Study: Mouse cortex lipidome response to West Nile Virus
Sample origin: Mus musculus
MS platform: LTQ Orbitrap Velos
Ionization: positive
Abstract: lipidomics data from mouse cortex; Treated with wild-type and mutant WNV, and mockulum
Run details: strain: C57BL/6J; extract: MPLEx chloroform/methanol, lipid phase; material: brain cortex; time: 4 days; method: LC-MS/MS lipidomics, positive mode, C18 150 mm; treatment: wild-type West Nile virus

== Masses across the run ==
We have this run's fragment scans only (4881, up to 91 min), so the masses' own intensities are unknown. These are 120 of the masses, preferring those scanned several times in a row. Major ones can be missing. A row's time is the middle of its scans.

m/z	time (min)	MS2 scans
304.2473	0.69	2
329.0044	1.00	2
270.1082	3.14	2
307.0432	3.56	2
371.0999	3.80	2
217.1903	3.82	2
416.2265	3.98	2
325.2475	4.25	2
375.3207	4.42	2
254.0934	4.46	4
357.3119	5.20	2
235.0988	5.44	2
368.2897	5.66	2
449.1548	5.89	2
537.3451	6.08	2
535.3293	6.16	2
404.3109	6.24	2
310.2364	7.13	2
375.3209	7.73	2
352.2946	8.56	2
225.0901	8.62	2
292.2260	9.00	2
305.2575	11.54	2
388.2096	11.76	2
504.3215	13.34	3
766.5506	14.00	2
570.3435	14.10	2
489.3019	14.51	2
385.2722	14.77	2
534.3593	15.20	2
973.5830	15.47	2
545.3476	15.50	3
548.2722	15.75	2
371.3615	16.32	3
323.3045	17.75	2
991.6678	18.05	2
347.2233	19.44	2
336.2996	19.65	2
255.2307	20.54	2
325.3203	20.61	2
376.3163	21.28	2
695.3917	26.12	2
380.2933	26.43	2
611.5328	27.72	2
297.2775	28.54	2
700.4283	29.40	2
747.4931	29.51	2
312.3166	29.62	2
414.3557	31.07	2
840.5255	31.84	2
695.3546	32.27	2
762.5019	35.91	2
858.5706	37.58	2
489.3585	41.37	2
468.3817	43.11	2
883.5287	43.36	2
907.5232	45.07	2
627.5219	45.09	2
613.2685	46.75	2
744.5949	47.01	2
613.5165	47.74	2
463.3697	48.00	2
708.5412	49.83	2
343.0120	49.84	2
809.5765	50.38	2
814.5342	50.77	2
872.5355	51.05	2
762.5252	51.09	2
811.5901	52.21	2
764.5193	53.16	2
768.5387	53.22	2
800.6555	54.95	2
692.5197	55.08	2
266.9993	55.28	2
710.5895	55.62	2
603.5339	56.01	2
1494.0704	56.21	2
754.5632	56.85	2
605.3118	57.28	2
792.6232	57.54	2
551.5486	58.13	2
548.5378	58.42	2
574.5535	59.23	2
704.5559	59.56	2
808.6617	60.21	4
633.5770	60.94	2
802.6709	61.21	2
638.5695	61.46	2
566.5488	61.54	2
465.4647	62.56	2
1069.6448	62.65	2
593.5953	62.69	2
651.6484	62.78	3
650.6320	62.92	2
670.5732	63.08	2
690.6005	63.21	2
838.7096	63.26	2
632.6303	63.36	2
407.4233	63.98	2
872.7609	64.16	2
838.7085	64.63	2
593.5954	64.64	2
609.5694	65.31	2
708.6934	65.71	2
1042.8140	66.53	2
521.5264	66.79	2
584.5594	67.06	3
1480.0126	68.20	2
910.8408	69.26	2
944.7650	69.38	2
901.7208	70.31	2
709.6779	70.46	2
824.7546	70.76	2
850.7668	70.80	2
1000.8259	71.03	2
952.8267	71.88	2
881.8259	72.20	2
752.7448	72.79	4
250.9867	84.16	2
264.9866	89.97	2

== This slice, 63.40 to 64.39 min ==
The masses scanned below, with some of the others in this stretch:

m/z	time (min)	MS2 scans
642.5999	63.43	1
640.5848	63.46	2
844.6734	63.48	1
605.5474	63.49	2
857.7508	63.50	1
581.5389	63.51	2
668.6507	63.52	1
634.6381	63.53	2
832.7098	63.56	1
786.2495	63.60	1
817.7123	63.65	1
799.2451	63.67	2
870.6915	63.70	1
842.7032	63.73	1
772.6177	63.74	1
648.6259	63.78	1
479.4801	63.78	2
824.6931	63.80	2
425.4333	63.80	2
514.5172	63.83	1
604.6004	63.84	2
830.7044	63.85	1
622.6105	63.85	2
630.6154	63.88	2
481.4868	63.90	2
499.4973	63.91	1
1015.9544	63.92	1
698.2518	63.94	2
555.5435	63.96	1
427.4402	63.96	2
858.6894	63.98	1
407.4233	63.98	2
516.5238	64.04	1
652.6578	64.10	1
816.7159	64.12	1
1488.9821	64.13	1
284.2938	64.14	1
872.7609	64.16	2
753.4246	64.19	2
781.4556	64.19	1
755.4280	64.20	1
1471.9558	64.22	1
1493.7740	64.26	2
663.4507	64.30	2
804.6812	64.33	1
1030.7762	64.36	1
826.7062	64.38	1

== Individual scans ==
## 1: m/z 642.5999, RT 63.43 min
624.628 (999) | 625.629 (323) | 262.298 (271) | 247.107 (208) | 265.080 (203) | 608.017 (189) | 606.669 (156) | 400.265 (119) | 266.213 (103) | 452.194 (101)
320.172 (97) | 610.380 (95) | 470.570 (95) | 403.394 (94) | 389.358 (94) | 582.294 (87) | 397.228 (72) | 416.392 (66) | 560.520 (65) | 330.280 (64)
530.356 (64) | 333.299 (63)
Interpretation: Ion formula probably C39H80NO5+.

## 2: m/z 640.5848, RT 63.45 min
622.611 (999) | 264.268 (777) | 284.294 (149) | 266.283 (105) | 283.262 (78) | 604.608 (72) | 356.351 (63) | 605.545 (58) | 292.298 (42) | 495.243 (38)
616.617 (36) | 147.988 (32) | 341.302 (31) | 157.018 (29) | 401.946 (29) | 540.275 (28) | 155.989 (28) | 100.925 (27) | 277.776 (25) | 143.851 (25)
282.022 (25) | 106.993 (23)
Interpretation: Ion formula probably C39H78NO5+. A better scan would help confirm this. Estimated probability 0.88.
Assigned peaks: 264.268 = C18H34N+; 266.283 = C18H36N+; 283.262 = C18H35O2+; 284.294 = C18H38NO+; 292.298 = C20H38N+; 356.351 = C22H46NO2+

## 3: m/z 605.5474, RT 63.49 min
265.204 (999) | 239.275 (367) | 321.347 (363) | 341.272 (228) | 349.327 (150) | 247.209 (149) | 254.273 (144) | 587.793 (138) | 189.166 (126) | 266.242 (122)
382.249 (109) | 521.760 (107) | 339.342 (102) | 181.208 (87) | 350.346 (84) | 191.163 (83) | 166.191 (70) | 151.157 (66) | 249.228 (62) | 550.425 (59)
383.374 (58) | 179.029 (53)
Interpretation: Ion formula C39H73O4+; adduct and structure open. A better scan would help confirm this.

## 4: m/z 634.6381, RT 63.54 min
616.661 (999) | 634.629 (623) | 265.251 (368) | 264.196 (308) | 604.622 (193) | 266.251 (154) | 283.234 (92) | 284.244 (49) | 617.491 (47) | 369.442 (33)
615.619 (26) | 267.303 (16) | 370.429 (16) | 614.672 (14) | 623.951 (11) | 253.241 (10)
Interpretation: Ion formula probably C42H82NO2+. The selected precursor is its M+2 isotope peak.

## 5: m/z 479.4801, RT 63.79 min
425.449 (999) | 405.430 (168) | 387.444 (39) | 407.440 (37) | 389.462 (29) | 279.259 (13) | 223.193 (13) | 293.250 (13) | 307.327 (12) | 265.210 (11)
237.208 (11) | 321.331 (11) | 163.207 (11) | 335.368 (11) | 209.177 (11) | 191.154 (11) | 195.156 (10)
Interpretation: Ion formula probably C32H63O2+. A better scan would help confirm this.

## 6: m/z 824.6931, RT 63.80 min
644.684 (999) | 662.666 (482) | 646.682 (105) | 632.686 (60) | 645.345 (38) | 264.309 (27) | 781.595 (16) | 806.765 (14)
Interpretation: Lipid HexCer 43:2;O2 (C49H93NO8, [M+H]+); chains and positions are not fixed. A better scan would help confirm this. Estimated probability 0.92.
Assigned peaks: 646.682 = C44H88NO+ loss of C5H6O7

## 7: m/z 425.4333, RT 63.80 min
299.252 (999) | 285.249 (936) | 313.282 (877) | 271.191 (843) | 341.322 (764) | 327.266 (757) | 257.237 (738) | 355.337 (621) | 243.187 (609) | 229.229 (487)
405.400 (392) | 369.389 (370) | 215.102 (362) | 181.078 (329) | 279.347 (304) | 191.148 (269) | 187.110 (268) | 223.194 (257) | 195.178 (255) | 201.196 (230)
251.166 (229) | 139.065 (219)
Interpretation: Ion formula probably C28H57O2+. Some main peaks are unassigned, so the spectrum may be mixed.

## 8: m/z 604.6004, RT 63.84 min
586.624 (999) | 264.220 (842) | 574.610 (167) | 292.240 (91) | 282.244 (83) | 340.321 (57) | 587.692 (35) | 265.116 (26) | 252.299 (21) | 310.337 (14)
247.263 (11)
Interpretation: Ion formula probably C40H78NO2+. A better scan would help confirm this. Some main peaks are unassigned, so the spectrum may be mixed.

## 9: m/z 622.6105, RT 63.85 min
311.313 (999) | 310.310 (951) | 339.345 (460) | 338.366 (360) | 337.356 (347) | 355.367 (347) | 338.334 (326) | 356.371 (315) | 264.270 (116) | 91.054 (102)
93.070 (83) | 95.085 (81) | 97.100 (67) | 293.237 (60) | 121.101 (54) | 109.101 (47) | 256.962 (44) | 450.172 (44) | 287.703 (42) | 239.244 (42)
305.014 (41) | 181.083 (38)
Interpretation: Ion formula probably C40H80NO3+. Some main peaks are unassigned, so the spectrum may be mixed.

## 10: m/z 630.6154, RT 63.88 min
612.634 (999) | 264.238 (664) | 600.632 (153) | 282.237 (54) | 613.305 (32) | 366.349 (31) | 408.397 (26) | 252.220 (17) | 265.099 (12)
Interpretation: Ion formula C42H80NO2+; adduct and structure open. A better scan would help confirm this. Some main peaks are unassigned, so the spectrum may be mixed.

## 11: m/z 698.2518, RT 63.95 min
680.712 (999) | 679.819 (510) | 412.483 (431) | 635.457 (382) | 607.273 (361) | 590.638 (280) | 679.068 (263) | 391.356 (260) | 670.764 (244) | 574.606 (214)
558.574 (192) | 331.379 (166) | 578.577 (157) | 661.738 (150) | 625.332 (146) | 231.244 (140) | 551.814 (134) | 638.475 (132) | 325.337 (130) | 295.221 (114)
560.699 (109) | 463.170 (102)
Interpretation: Reads as siloxane background ion. A better scan would help confirm this. Estimated probability 0.93.

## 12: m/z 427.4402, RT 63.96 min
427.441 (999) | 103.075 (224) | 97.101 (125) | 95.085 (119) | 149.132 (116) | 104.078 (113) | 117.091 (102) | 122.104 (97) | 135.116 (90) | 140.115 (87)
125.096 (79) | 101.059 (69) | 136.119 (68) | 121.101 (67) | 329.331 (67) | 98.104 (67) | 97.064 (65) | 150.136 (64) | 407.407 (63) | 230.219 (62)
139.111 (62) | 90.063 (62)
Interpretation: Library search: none. No formula scored well. Low-mass fragments fit 149.132 C11H17+, 139.111 C9H15O+, 135.116 C10H15+, 121.101 C9H13+, 117.091 C6H13O2+, 103.075 C5H11O2+, 101.059 C5H9O2+, 97.101 C7H13+, 95.085 C7H11+.

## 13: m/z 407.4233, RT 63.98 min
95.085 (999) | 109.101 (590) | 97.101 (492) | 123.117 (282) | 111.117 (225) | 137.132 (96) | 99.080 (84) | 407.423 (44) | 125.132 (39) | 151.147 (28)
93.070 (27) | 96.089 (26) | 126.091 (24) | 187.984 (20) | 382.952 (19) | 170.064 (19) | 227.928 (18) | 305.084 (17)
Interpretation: Likely formula C28H54O ([M+H]+, ion C28H55O+). Estimated probability 0.86.
Assigned peaks: 95.085 = C7H11+; 97.101 = C7H13+; 99.080 = C6H11O+; 109.101 = C8H13+; 111.117 = C8H15+; 123.117 = C9H15+; 137.132 = C10H17+; 407.423 = C28H55O+ precursor

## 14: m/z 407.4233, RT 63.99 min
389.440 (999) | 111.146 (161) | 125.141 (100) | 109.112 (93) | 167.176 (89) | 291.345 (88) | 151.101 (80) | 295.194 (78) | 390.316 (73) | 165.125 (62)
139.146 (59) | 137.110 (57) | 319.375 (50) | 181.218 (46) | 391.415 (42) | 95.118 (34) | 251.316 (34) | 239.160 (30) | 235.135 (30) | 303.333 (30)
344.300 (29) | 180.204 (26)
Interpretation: Ion formula C28H55O+; adduct and structure open. A better scan would help confirm this. Some main peaks are unassigned, so the spectrum may be mixed.

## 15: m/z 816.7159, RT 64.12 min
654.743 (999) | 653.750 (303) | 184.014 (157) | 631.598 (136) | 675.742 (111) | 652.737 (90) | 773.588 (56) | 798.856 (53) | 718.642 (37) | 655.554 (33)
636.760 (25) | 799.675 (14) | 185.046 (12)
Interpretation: Ion formula probably C48H96NO8+. The selected precursor is its M+2 isotope peak.

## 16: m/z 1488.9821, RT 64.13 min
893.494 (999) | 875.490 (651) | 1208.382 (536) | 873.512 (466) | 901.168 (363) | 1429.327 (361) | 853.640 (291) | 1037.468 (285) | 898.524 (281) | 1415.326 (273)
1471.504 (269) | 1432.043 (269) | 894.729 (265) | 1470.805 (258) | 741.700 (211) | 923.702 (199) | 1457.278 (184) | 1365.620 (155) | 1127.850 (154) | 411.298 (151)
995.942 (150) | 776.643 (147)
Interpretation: Ion formula probably C83H144NO17P2+. Some main peaks are unassigned, so the spectrum may be mixed.

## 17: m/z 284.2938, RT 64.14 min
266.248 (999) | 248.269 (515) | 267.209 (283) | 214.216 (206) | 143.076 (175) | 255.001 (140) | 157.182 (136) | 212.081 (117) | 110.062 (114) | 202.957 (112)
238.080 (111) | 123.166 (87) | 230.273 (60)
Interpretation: Ion formula probably C18H38NO+.

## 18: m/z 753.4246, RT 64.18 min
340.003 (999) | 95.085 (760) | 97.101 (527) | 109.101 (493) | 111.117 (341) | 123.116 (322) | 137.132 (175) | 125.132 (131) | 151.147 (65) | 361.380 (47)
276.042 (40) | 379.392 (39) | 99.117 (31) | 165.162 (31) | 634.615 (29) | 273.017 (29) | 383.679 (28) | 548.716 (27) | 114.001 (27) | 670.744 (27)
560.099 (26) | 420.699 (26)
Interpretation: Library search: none. No formula scored well. Low-mass fragments fit 151.147 C11H19+, 137.132 C10H17+, 125.132 C9H17+, 123.116 C9H15+, 111.117 C8H15+, 109.101 C8H13+, 97.101 C7H13+, 95.085 C7H11+.

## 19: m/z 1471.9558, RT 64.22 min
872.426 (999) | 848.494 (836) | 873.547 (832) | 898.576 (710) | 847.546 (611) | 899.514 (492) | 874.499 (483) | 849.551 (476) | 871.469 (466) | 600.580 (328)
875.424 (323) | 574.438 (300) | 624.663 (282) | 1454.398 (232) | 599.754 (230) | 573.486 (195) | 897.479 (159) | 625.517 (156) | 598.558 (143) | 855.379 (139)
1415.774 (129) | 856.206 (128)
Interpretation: Ion formula probably C81H142NaO17P2+. A better scan would help confirm this. Some main peaks are unassigned, so the spectrum may be mixed.

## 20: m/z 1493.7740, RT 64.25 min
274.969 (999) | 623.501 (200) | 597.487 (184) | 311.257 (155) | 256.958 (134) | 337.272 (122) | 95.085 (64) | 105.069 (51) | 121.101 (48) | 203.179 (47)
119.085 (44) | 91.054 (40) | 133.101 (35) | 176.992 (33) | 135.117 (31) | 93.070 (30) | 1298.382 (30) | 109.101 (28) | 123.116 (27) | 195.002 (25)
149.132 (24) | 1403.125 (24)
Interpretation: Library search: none. No formula scored well. Low-mass fragments fit 105.069 C8H9+, 95.085 C7H11+.

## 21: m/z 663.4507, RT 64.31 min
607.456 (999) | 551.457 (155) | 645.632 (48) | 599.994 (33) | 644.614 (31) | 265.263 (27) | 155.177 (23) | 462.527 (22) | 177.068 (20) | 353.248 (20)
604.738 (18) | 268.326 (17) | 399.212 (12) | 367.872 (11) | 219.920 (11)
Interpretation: Ion formula C42H64O4P+; adduct and structure open. A better scan would help confirm this.

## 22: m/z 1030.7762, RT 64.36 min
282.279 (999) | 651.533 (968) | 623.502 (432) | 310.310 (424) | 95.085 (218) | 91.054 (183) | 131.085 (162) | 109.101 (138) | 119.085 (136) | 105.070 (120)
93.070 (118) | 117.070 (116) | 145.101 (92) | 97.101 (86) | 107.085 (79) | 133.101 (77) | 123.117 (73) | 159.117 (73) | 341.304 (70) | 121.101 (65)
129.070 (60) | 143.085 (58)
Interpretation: Ion formula probably C61H109NO9P+. A better scan would help confirm this. Estimated probability 0.68.
Chance of each structure for C61H108NO9P [M+H]+: CCC=CCC=CCC=CCCCCCCCCCC(=O)OCC(COP(=O)(O)OCCNC(=O)CCCCCCCCCCCCCCC)OC(=O)CCCCCCCCCC=CCC=CCC=CCC, p=0.06; CCC=CCC=CCC=CCC=CCC=CCC=CCCCCCCCCCCCCCCCCC(=O)OCC(COP(=O)(O)OCCNC(=O)CCCCCCCCCCCCCCC)OC(=O)CCC, p=0.03; CCC=CCC=CCC=CCCCCCCCCCC(=O)OC(COC(=O)CCCCCCC=CCC=CCC=CCCCCC)COP(=O)(O)OCCNC(=O)CCCCCCCCCCCCCCC, p=0.03; none of these, p=0.88
Assigned peaks: 91.054 = C7H7+; 93.070 = C7H9+; 95.085 = C7H11+; 97.101 = C7H13+; 105.070 = C8H9+; 107.085 = C8H11+; 109.101 = C8H13+; 117.070 = C9H9+; 119.085 = C9H11+; 121.101 = C9H13+; 123.117 = C9H15+; 129.070 = C10H9+; 131.085 = C10H11+; 133.101 = C10H13+; 143.085 = C11H11+; 145.101 = C11H13+; 159.117 = C12H15+; 282.279 = C18H36NO+; 310.310 = C20H40NO+; 341.304 = C21H41O3+

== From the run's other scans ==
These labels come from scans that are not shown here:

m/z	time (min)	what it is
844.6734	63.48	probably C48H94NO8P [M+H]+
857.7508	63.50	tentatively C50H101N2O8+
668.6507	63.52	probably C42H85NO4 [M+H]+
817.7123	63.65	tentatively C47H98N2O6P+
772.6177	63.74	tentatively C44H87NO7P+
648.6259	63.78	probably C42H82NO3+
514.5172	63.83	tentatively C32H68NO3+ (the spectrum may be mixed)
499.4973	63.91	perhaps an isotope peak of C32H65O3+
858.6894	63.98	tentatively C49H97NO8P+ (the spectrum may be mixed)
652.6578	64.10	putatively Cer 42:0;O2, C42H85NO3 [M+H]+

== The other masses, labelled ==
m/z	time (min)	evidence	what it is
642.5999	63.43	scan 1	tentatively C39H80NO5+
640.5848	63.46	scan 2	tentatively C39H78NO5+
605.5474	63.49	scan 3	probably C39H73O4+
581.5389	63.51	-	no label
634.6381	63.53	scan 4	perhaps an isotope peak of C42H82NO2+
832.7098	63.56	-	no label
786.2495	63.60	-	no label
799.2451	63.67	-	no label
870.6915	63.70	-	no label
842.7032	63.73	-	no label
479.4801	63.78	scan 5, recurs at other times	tentatively C32H63O2+ (perhaps background, or a peak's tail)
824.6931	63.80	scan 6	likely HexCer 43:2;O2, C49H93NO8 [M+H]+
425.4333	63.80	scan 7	tentatively C28H57O2+ (the spectrum may be mixed)
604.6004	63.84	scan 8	tentatively C40H78NO2+ (the spectrum may be mixed)
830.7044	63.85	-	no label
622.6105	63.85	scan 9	tentatively C40H80NO3+ (the spectrum may be mixed)
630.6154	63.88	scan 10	probably C42H80NO2+ (the spectrum may be mixed)
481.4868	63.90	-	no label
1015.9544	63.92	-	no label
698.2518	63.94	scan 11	probably a siloxane background ion
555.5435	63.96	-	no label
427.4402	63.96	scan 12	no label
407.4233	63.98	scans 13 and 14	probably C28H54O [M+H]+
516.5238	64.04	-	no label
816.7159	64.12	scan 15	perhaps an isotope peak of C48H96NO8+
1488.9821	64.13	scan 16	tentatively C83H144NO17P2+ (the spectrum may be mixed)
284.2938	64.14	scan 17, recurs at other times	tentatively C18H38NO+ (perhaps background, or a peak's tail)
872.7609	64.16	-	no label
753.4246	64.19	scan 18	no label
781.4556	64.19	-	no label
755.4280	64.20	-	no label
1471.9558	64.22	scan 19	tentatively C81H142NaO17P2+ (the spectrum may be mixed)
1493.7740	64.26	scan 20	no label
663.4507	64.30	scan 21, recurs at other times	probably C42H64O4P+ (perhaps background, or a peak's tail)
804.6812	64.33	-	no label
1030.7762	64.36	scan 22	tentatively C61H109NO9P+
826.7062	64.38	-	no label